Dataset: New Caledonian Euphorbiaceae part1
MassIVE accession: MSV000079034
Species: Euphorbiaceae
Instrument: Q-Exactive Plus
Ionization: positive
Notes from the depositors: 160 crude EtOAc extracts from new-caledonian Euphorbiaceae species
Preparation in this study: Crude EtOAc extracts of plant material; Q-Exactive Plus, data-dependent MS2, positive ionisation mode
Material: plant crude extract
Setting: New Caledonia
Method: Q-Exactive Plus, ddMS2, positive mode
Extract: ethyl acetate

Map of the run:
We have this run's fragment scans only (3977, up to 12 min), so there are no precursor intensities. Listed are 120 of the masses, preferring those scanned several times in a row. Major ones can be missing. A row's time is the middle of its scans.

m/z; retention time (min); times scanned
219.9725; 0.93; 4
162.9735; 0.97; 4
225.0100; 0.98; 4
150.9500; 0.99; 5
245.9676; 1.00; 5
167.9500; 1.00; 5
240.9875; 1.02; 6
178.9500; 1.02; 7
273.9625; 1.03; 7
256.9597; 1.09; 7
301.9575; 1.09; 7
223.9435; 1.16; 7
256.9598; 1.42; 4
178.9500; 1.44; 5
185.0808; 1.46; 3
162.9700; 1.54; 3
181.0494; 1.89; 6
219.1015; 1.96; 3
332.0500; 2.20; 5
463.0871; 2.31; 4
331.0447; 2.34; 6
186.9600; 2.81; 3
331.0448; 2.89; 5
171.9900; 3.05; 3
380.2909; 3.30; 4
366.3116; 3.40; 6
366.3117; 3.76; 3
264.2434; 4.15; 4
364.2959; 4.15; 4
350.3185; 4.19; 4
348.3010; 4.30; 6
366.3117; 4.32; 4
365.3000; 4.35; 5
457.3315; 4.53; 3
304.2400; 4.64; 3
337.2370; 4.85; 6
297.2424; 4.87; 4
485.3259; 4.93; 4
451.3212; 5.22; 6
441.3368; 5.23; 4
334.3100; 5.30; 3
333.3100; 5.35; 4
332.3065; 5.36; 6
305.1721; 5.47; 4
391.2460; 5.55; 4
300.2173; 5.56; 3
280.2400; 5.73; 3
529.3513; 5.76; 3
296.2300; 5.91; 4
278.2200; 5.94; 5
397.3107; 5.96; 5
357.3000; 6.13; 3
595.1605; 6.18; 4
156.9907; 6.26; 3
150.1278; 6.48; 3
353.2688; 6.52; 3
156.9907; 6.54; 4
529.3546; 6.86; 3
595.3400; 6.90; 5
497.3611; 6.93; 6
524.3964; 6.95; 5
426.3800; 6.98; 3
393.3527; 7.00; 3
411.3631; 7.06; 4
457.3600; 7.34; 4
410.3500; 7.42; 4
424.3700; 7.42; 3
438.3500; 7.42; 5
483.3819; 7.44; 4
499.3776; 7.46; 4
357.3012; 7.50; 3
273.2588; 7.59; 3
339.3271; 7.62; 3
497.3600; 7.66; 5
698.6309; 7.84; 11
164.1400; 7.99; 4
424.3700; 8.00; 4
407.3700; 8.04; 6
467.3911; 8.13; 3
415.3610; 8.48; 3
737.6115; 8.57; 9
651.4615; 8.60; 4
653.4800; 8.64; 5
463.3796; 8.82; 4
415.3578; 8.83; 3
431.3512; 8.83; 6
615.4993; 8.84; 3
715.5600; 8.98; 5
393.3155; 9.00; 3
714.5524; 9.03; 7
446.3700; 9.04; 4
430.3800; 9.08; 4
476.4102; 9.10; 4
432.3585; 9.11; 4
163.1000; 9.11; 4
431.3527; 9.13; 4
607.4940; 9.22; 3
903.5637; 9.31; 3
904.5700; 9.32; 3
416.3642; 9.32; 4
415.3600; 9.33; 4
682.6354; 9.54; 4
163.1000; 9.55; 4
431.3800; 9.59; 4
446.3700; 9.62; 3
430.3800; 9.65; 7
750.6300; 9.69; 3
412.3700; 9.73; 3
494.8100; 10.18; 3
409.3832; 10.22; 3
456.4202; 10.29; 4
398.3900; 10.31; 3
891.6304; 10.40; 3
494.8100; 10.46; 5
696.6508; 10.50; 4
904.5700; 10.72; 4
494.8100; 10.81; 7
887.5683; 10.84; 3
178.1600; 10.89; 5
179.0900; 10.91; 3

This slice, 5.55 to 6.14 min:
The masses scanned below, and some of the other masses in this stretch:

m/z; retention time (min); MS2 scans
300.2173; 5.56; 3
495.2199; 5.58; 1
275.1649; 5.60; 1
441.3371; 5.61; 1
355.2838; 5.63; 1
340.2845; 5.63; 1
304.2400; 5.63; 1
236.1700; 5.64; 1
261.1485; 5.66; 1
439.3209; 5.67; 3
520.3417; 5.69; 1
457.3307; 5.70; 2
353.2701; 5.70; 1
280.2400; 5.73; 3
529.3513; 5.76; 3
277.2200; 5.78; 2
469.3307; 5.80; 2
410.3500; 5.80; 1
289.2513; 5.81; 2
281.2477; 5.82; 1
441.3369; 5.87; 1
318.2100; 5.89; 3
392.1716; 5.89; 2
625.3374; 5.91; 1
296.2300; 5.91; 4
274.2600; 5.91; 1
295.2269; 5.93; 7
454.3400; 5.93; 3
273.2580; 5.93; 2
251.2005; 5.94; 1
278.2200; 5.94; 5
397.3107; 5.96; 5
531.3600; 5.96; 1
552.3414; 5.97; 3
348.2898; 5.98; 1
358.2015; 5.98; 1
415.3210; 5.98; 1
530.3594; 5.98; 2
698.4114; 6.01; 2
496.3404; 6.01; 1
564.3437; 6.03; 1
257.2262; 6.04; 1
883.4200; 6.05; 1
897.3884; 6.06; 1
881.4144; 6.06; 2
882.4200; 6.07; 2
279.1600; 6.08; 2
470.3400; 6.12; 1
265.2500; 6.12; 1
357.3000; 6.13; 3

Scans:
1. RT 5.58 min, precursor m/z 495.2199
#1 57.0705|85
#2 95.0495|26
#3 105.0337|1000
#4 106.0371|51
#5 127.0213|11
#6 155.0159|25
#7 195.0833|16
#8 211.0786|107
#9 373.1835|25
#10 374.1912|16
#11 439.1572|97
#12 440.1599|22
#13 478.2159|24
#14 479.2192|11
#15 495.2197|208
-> Small ions: 57.0705 C4H9+.

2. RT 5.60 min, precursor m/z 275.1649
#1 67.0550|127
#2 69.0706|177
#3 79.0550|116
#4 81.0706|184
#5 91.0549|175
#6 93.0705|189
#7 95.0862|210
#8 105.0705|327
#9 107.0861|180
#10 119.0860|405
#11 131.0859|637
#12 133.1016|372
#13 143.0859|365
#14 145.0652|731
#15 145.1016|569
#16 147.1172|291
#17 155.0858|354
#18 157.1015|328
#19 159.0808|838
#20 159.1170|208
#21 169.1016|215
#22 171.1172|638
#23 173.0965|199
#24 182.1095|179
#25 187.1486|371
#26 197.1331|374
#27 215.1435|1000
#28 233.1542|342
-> Small ions: 171.1172 C13H15+, 169.1016 C13H13+, 159.1170 C12H15+, 157.1015 C12H13+, 155.0858 C12H11+, 145.1016 C11H13+, 143.0859 C11H11+, 131.0859 C10H11+, 119.0860 C9H11+, 107.0861 C8H11+, 105.0705 C8H9+, 95.0862 C7H11+, 93.0705 C7H9+, 91.0549 C7H7+, 81.0706 C6H9+, 79.0550 C6H7+, 69.0706 C5H9+, 67.0550 C5H7+. Often a marker: 91.0549 (benzyl or tropylium); isomers are possible.

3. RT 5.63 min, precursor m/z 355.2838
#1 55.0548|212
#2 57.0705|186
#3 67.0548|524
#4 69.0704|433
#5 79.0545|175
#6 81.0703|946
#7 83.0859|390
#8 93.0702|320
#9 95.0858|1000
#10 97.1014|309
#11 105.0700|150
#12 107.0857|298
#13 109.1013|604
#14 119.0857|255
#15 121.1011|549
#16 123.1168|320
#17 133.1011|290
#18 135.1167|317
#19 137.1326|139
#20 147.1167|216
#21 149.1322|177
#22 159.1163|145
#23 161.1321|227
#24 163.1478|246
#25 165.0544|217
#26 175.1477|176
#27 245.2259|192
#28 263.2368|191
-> [M+H]+ of C21H38O4. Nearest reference: MG 18:2; the fit is partial.
Annotated peaks: m/z 79.0545 C6H7+ | m/z 81.0703 C6H9+ | m/z 83.0859 C6H11+ | m/z 93.0702 C7H9+ | m/z 95.0858 C7H11+ | m/z 97.1014 C7H13+ | m/z 105.0700 C8H9+ | m/z 107.0857 C8H11+ | m/z 109.1013 C8H13+ | m/z 119.0857 C9H11+ | m/z 137.1326 C10H17+ | m/z 149.1322 C11H17+ | m/z 161.1321 C12H17+ | m/z 163.1478 C12H19+ (loss of C9H20O4) | m/z 175.1477 C13H19+ | m/z 245.2259 C18H29+ | m/z 263.2368 C18H31O+ (loss of C3H8O3)

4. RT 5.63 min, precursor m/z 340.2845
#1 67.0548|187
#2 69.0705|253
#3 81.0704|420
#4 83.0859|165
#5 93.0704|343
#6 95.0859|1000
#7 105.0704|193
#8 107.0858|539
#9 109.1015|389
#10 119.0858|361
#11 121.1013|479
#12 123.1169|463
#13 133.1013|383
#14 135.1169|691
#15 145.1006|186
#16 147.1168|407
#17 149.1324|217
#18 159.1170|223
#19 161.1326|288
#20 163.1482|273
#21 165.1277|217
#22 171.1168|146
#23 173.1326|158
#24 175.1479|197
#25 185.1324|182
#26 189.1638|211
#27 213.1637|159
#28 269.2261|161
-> Small ions: 165.1277 C11H17O+, 163.1482 C12H19+, 149.1324 C11H17+, 119.0858 C9H11+, 109.1015 C8H13+, 107.0858 C8H11+, 105.0704 C8H9+, 95.0859 C7H11+, 93.0704 C7H9+, 83.0859 C6H11+, 81.0704 C6H9+, 69.0705 C5H9+, 67.0548 C5H7+.

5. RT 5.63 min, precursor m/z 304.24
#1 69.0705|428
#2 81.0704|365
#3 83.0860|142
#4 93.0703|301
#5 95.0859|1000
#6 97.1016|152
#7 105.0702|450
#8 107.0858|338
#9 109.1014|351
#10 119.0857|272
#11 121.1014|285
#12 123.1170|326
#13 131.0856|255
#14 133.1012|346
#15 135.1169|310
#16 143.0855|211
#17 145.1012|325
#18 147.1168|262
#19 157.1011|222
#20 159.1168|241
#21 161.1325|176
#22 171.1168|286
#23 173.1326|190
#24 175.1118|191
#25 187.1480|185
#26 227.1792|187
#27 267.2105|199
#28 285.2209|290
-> Small ions: 173.1326 C13H17+, 171.1168 C13H15+, 161.1325 C12H17+, 159.1168 C12H15+, 157.1011 C12H13+, 145.1012 C11H13+, 143.0855 C11H11+, 131.0856 C10H11+, 119.0857 C9H11+, 109.1014 C8H13+, 107.0858 C8H11+, 105.0702 C8H9+, 97.1016 C7H13+, 95.0859 C7H11+, 93.0703 C7H9+, 83.0860 C6H11+, 81.0704 C6H9+, 69.0705 C5H9+.

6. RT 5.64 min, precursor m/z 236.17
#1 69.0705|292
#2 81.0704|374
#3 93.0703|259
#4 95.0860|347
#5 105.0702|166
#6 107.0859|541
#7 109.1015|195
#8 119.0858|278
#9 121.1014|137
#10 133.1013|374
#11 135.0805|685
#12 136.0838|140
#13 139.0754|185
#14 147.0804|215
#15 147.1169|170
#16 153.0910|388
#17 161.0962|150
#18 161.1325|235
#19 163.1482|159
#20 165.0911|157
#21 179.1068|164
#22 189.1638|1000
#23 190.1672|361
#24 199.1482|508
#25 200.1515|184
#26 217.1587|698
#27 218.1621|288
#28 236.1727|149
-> Unassigned.

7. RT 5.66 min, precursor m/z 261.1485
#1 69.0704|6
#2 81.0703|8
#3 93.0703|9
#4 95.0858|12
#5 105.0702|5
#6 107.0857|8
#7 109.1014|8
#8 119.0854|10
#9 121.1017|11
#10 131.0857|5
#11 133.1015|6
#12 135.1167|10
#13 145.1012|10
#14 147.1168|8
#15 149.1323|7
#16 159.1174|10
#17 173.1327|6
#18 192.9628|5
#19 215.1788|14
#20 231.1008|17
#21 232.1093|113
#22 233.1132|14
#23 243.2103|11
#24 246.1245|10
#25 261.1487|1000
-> Small ions: 173.1327 C13H17+, 159.1174 C12H15+, 149.1323 C11H17+, 145.1012 C11H13+, 119.0854 C9H11+, 109.1014 C8H13+, 107.0857 C8H11+, 95.0858 C7H11+, 93.0703 C7H9+, 81.0703 C6H9+.

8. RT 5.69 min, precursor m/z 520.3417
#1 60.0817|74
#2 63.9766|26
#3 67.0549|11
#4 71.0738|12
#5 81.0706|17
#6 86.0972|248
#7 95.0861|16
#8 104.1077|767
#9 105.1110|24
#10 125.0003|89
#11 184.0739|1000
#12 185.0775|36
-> Level 3: LPC 18:2 | C26H50NO7P | [M+H]+.
Annotated peaks: m/z 60.0817 C3H10N+ | m/z 86.0972 C5H12N+ | m/z 104.1077 C5H14NO+ | m/z 125.0003 C2H6O4P+ | m/z 184.0739 C5H15NO4P+

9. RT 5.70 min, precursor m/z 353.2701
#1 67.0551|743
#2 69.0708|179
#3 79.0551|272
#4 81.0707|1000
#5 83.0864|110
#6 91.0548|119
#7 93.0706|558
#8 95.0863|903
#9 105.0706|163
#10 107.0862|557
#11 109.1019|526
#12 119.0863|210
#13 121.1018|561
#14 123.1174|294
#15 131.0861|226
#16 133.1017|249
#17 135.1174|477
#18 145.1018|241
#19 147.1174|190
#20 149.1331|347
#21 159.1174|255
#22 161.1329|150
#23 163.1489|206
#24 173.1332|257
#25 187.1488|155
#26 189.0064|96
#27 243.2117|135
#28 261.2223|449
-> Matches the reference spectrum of MG 18:3: C21H36O4, ion [M+H]+.
Annotated peaks: m/z 67.0551 C5H7+ | m/z 69.0708 C5H9+ | m/z 79.0551 C6H7+ | m/z 81.0707 C6H9+ | m/z 83.0864 C6H11+ | m/z 91.0548 C7H7+ | m/z 93.0706 C7H9+ | m/z 95.0863 C7H11+ | m/z 105.0706 C8H9+ | m/z 107.0862 C8H11+ | m/z 109.1019 C8H13+ | m/z 119.0863 C9H11+ | m/z 131.0861 C10H11+ | m/z 145.1018 C11H13+ | m/z 149.1331 C11H17+ | m/z 159.1174 C12H15+ | m/z 161.1329 C12H17+ (loss of C9H20O4) | m/z 163.1489 C12H19+ (loss of C9H18O4) | m/z 173.1332 C13H17+ | m/z 187.1488 C14H19+ | m/z 243.2117 C18H27+ | m/z 261.2223 C18H29O+ (loss of C3H8O3)

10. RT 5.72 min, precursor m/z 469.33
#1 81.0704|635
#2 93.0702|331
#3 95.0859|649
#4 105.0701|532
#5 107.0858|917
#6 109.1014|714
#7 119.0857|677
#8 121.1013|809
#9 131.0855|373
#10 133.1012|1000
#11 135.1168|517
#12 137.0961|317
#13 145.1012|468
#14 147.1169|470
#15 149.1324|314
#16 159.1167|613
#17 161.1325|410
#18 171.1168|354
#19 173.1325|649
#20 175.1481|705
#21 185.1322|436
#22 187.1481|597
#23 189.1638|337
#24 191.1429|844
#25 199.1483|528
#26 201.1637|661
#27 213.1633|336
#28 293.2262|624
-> Level 3: C30H44O4 | [M+H]+ | CC1(C(=O)O)CCC2(C)CCC3(C)C(=C2C1)CC(=O)C1C2(C)CCC(=O)C(C)(C)C2CCC13C or isomer.
Annotated peaks: m/z 81.0704 C6H9+ | m/z 93.0702 C7H9+ | m/z 95.0859 C7H11+ | m/z 105.0701 C8H9+ | m/z 107.0858 C8H11+ | m/z 109.1014 C8H13+ | m/z 119.0857 C9H11+ | m/z 131.0855 C10H11+ | m/z 137.0961 C9H13O+ | m/z 145.1012 C11H13+ | m/z 149.1324 C11H17+ | m/z 159.1167 C12H15+ | m/z 161.1325 C12H17+ | m/z 171.1168 C13H15+ | m/z 173.1325 C13H17+ | m/z 175.1481 C13H19+ | m/z 187.1481 C14H19+ | m/z 189.1638 C14H21+ | m/z 199.1483 C15H19+

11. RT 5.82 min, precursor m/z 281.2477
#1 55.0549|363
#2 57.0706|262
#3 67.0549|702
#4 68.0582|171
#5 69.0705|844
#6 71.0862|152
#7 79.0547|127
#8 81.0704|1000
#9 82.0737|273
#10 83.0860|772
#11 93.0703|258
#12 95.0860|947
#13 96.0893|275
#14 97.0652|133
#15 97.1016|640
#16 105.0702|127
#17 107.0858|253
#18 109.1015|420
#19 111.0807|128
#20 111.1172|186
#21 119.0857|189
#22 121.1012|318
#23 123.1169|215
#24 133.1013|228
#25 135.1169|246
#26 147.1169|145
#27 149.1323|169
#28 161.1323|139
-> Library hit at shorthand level: FA 18:2 | C18H32O2 | [M+H]+.
Annotated peaks: m/z 55.0549 C4H7+ | m/z 57.0706 C4H9+ | m/z 67.0549 C5H7+ | m/z 69.0705 C5H9+ | m/z 71.0862 C5H11+ | m/z 79.0547 C6H7+ | m/z 81.0704 C6H9+ | m/z 83.0860 C6H11+ (loss of C12H22O2) | m/z 93.0703 C7H9+ (loss of C11H24O2) | m/z 95.0860 C7H11+ (loss of C11H22O2) | m/z 97.0652 C6H9O+ (loss of C12H24O) | m/z 97.1016 C7H13+ (loss of C11H20O2) | m/z 105.0702 C8H9+ | m/z 107.0858 C8H11+ (loss of C10H22O2) | m/z 109.1015 C8H13+ (loss of C10H20O2) | m/z 111.0807 C7H11O+ (loss of C11H22O) | m/z 111.1172 C8H15+ (loss of C10H18O2) | m/z 119.0857 C9H11+ | m/z 149.1323 C11H17+ (loss of C7H16O2)

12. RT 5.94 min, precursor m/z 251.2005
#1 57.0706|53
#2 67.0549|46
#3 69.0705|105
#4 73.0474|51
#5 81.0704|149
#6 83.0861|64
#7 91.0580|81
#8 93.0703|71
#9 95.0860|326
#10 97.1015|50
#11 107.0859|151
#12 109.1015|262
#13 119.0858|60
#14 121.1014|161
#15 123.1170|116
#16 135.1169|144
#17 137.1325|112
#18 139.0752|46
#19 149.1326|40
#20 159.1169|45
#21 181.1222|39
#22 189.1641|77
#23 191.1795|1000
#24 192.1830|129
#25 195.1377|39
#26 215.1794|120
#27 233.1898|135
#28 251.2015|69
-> Neutral formula C16H26O2 ([M+H]+); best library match Sclareolide, SMILES CC12CCCC(C)(C)C1CCC1(C)OC(=O)CC12.
Annotated peaks: m/z 57.0706 C4H9+ (loss of C12H18O2) | m/z 67.0549 C5H7+ (loss of C11H20O2) | m/z 69.0705 C5H9+ (loss of C11H18O2) | m/z 81.0704 C6H9+ (loss of C10H18O2) | m/z 83.0861 C6H11+ (loss of C10H16O2) | m/z 93.0703 C7H9+ (loss of C9H18O2) | m/z 95.0860 C7H11+ (loss of C9H16O2) | m/z 97.1015 C7H13+ (loss of C9H14O2) | m/z 107.0859 C8H11+ (loss of C8H16O2) | m/z 109.1015 C8H13+ (loss of C8H14O2) | m/z 119.0858 C9H11+ (loss of C7H16O2) | m/z 137.1325 C10H17+ (loss of C6H10O2) | m/z 139.0752 C8H11O2+ (loss of C8H16) | m/z 149.1326 C11H17+ (loss of C5H10O2) | m/z 181.1222 C11H17O2+ (loss of C5H10) | m/z 189.1641 C14H21+ (loss of C2H6O2) | m/z 191.1795 C14H23+ (loss of C2H4O2) | m/z 195.1377 C12H19O2+ (loss of C4H8) | m/z 215.1794 C16H23+ (loss of 2 H2O) | m/z 233.1898 C16H25O+ (loss of H2O) | m/z 251.2015 C16H27O2+ (precursor)

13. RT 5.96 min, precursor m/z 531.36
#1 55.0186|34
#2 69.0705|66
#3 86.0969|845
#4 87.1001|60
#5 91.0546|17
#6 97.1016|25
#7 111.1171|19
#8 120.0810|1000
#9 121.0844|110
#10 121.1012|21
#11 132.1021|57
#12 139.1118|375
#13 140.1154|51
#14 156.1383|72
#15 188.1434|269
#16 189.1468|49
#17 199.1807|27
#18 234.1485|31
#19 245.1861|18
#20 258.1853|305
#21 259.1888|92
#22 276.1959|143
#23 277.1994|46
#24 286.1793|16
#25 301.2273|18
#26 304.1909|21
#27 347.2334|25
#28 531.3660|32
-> Best ion formula, uncertain: C30H48N3O5+. What was isolated is the M+1 isotope of that ion.

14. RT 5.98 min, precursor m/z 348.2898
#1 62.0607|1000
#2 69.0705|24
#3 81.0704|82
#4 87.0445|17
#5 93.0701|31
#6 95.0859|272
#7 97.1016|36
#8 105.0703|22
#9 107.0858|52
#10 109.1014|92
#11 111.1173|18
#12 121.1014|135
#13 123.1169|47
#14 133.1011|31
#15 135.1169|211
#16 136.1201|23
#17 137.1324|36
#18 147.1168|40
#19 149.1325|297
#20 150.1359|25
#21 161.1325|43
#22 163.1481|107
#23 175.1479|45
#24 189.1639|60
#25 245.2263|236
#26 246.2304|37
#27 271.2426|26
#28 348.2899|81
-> Fragments are those of a N-acylethanolamine. Mass fits NAE 20:4, C22H37NO2, as [M+H]+.
Annotated peaks: m/z 62.0607 C2H8NO+ | m/z 81.0704 C6H9+ | m/z 95.0859 C7H11+ | m/z 107.0858 C8H11+ | m/z 109.1014 C8H13+ | m/z 149.1325 C11H17+ (loss of C11H21NO2) | m/z 161.1325 C12H17+ (loss of C10H21NO2) | m/z 163.1481 C12H19+ (loss of C10H19NO2) | m/z 175.1479 C13H19+ (loss of C9H19NO2) | m/z 189.1639 C14H21+ (loss of C8H17NO2) | m/z 245.2263 C18H29+ (loss of C4H9NO2) | m/z 348.2899 C22H38NO2+ (precursor)

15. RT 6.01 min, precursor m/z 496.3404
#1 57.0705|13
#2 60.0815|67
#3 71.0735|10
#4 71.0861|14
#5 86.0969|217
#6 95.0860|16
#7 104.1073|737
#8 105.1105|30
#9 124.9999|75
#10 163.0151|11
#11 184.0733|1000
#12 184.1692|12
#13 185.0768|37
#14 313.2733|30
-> LPC 16:0, C24H50NO7P, [M+H]+; lysophosphatidylcholine by its class-specific fragments.
Annotated peaks: m/z 60.0815 C3H10N+ | m/z 86.0969 C5H12N+ | m/z 104.1073 C5H14NO+ | m/z 124.9999 C2H6O4P+ | m/z 184.0733 C5H15NO4P+

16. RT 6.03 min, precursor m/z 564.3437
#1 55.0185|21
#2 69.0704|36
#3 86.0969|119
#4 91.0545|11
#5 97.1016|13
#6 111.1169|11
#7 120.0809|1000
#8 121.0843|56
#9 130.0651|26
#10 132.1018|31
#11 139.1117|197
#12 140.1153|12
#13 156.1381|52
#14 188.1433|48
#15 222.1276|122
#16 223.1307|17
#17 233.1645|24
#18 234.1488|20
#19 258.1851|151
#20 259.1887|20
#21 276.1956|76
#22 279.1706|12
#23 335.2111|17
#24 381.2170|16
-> Small ions: 120.0809 C8H10N+, 86.0969 C5H12N+. Often a marker: 120.0809 (phenylalanine immonium); isomers are possible.

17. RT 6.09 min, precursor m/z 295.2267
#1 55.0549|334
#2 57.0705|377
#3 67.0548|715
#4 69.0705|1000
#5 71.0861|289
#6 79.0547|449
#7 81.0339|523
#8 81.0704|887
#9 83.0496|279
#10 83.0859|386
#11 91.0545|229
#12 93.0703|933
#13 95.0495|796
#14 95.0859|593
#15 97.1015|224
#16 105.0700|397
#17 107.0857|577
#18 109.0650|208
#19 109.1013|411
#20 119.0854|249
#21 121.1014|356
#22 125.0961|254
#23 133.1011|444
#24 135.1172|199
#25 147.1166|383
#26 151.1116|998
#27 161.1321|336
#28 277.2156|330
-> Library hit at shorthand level: FA 18:3;O | C18H30O3 | [M+H]+. Only the carbons, unsaturation and extra oxygens of the chain are known.
Annotated peaks: m/z 55.0549 C4H7+ | m/z 57.0705 C4H9+ | m/z 67.0548 C5H7+ | m/z 69.0705 C5H9+ | m/z 71.0861 C5H11+ | m/z 79.0547 C6H7+ | m/z 81.0339 C5H5O+ | m/z 81.0704 C6H9+ | m/z 83.0496 C5H7O+ | m/z 83.0859 C6H11+ | m/z 91.0545 C7H7+ | m/z 93.0703 C7H9+ | m/z 95.0495 C6H7O+ | m/z 95.0859 C7H11+ | m/z 97.1015 C7H13+ (loss of C11H18O3) | m/z 105.0700 C8H9+ (loss of C10H22O3) | m/z 107.0857 C8H11+ (loss of C10H20O3) | m/z 109.0650 C7H9O+ (loss of C11H22O2) | m/z 109.1013 C8H13+ (loss of C10H18O3) | m/z 119.0854 C9H11+ (loss of C9H20O3) | m/z 125.0961 C8H13O+ (loss of C10H18O2) | m/z 151.1116 C10H15O+ (loss of C8H16O2) | m/z 161.1321 C12H17+ (loss of C6H14O3) | m/z 277.2156 C18H29O2+ (loss of H2O)

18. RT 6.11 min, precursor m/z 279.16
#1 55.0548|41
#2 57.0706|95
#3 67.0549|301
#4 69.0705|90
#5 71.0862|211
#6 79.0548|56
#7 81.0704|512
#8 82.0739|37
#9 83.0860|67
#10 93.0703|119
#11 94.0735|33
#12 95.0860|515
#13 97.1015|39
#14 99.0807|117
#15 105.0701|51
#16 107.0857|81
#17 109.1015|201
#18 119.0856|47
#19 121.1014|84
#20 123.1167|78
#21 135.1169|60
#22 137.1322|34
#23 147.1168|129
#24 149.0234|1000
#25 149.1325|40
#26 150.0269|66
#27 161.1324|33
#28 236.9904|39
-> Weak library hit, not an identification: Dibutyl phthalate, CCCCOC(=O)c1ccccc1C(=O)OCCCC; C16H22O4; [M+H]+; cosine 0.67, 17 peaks. Small ions: 109.1015 C8H13+, 107.0857 C8H11+, 105.0701 C8H9+, 99.0807 C6H11O+, 95.0860 C7H11+, 93.0703 C7H9+, 83.0860 C6H11+, 81.0704 C6H9+, 79.0548 C6H7+, 71.0862 C5H11+, 69.0705 C5H9+, 67.0549 C5H7+, 57.0706 C4H9+.

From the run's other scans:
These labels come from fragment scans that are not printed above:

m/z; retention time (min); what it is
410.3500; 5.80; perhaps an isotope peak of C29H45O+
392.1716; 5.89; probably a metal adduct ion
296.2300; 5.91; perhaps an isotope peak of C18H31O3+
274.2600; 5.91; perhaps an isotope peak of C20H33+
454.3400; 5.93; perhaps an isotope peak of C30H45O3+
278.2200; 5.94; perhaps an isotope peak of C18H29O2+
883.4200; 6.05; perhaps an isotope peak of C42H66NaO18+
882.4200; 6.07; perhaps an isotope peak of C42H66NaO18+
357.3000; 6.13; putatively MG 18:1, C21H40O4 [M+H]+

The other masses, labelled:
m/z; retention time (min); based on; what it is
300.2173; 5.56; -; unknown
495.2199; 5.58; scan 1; unknown
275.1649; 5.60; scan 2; unknown
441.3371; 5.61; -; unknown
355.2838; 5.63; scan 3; tentatively MG 18:2 or an isomer, C21H38O4 [M+H]+
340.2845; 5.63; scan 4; unknown
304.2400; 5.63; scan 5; unknown
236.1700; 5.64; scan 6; unknown
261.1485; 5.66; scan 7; unknown
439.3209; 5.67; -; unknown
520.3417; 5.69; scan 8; LPC 18:2, C26H50NO7P [M+H]+
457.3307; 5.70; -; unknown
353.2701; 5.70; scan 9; putatively MG 18:3, C21H36O4 [M+H]+
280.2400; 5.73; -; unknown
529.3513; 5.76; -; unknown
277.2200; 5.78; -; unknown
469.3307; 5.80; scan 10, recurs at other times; tentatively CC1(C(=O)O)CCC2(C)CCC3(C)C(=C2C1)CC(=O)C1C2(C)CCC(=O)C(C)(C)C2CCC13C or an isomer, C30H44O4 [M+H]+ (perhaps background, or a peak's tail)
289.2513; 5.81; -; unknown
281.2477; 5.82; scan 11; putatively FA 18:2, C18H32O2 [M+H]+
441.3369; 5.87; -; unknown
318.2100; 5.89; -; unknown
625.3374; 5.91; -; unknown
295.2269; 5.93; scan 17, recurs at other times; putatively FA 18:3;O, C18H30O3 [M+H]+ (perhaps background, or a peak's tail)
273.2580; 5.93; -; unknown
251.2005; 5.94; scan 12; putatively Sclareolide, C16H26O2 [M+H]+
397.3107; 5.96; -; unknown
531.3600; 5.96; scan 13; perhaps an isotope peak of C30H48N3O5+
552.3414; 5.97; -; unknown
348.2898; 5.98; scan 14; NAE 20:4, C22H37NO2 [M+H]+
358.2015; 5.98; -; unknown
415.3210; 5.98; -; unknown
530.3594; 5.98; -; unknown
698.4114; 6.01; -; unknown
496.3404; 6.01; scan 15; LPC 16:0, C24H50NO7P [M+H]+
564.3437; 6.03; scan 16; unknown
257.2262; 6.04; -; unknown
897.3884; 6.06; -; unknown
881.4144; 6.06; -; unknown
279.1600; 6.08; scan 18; unknown
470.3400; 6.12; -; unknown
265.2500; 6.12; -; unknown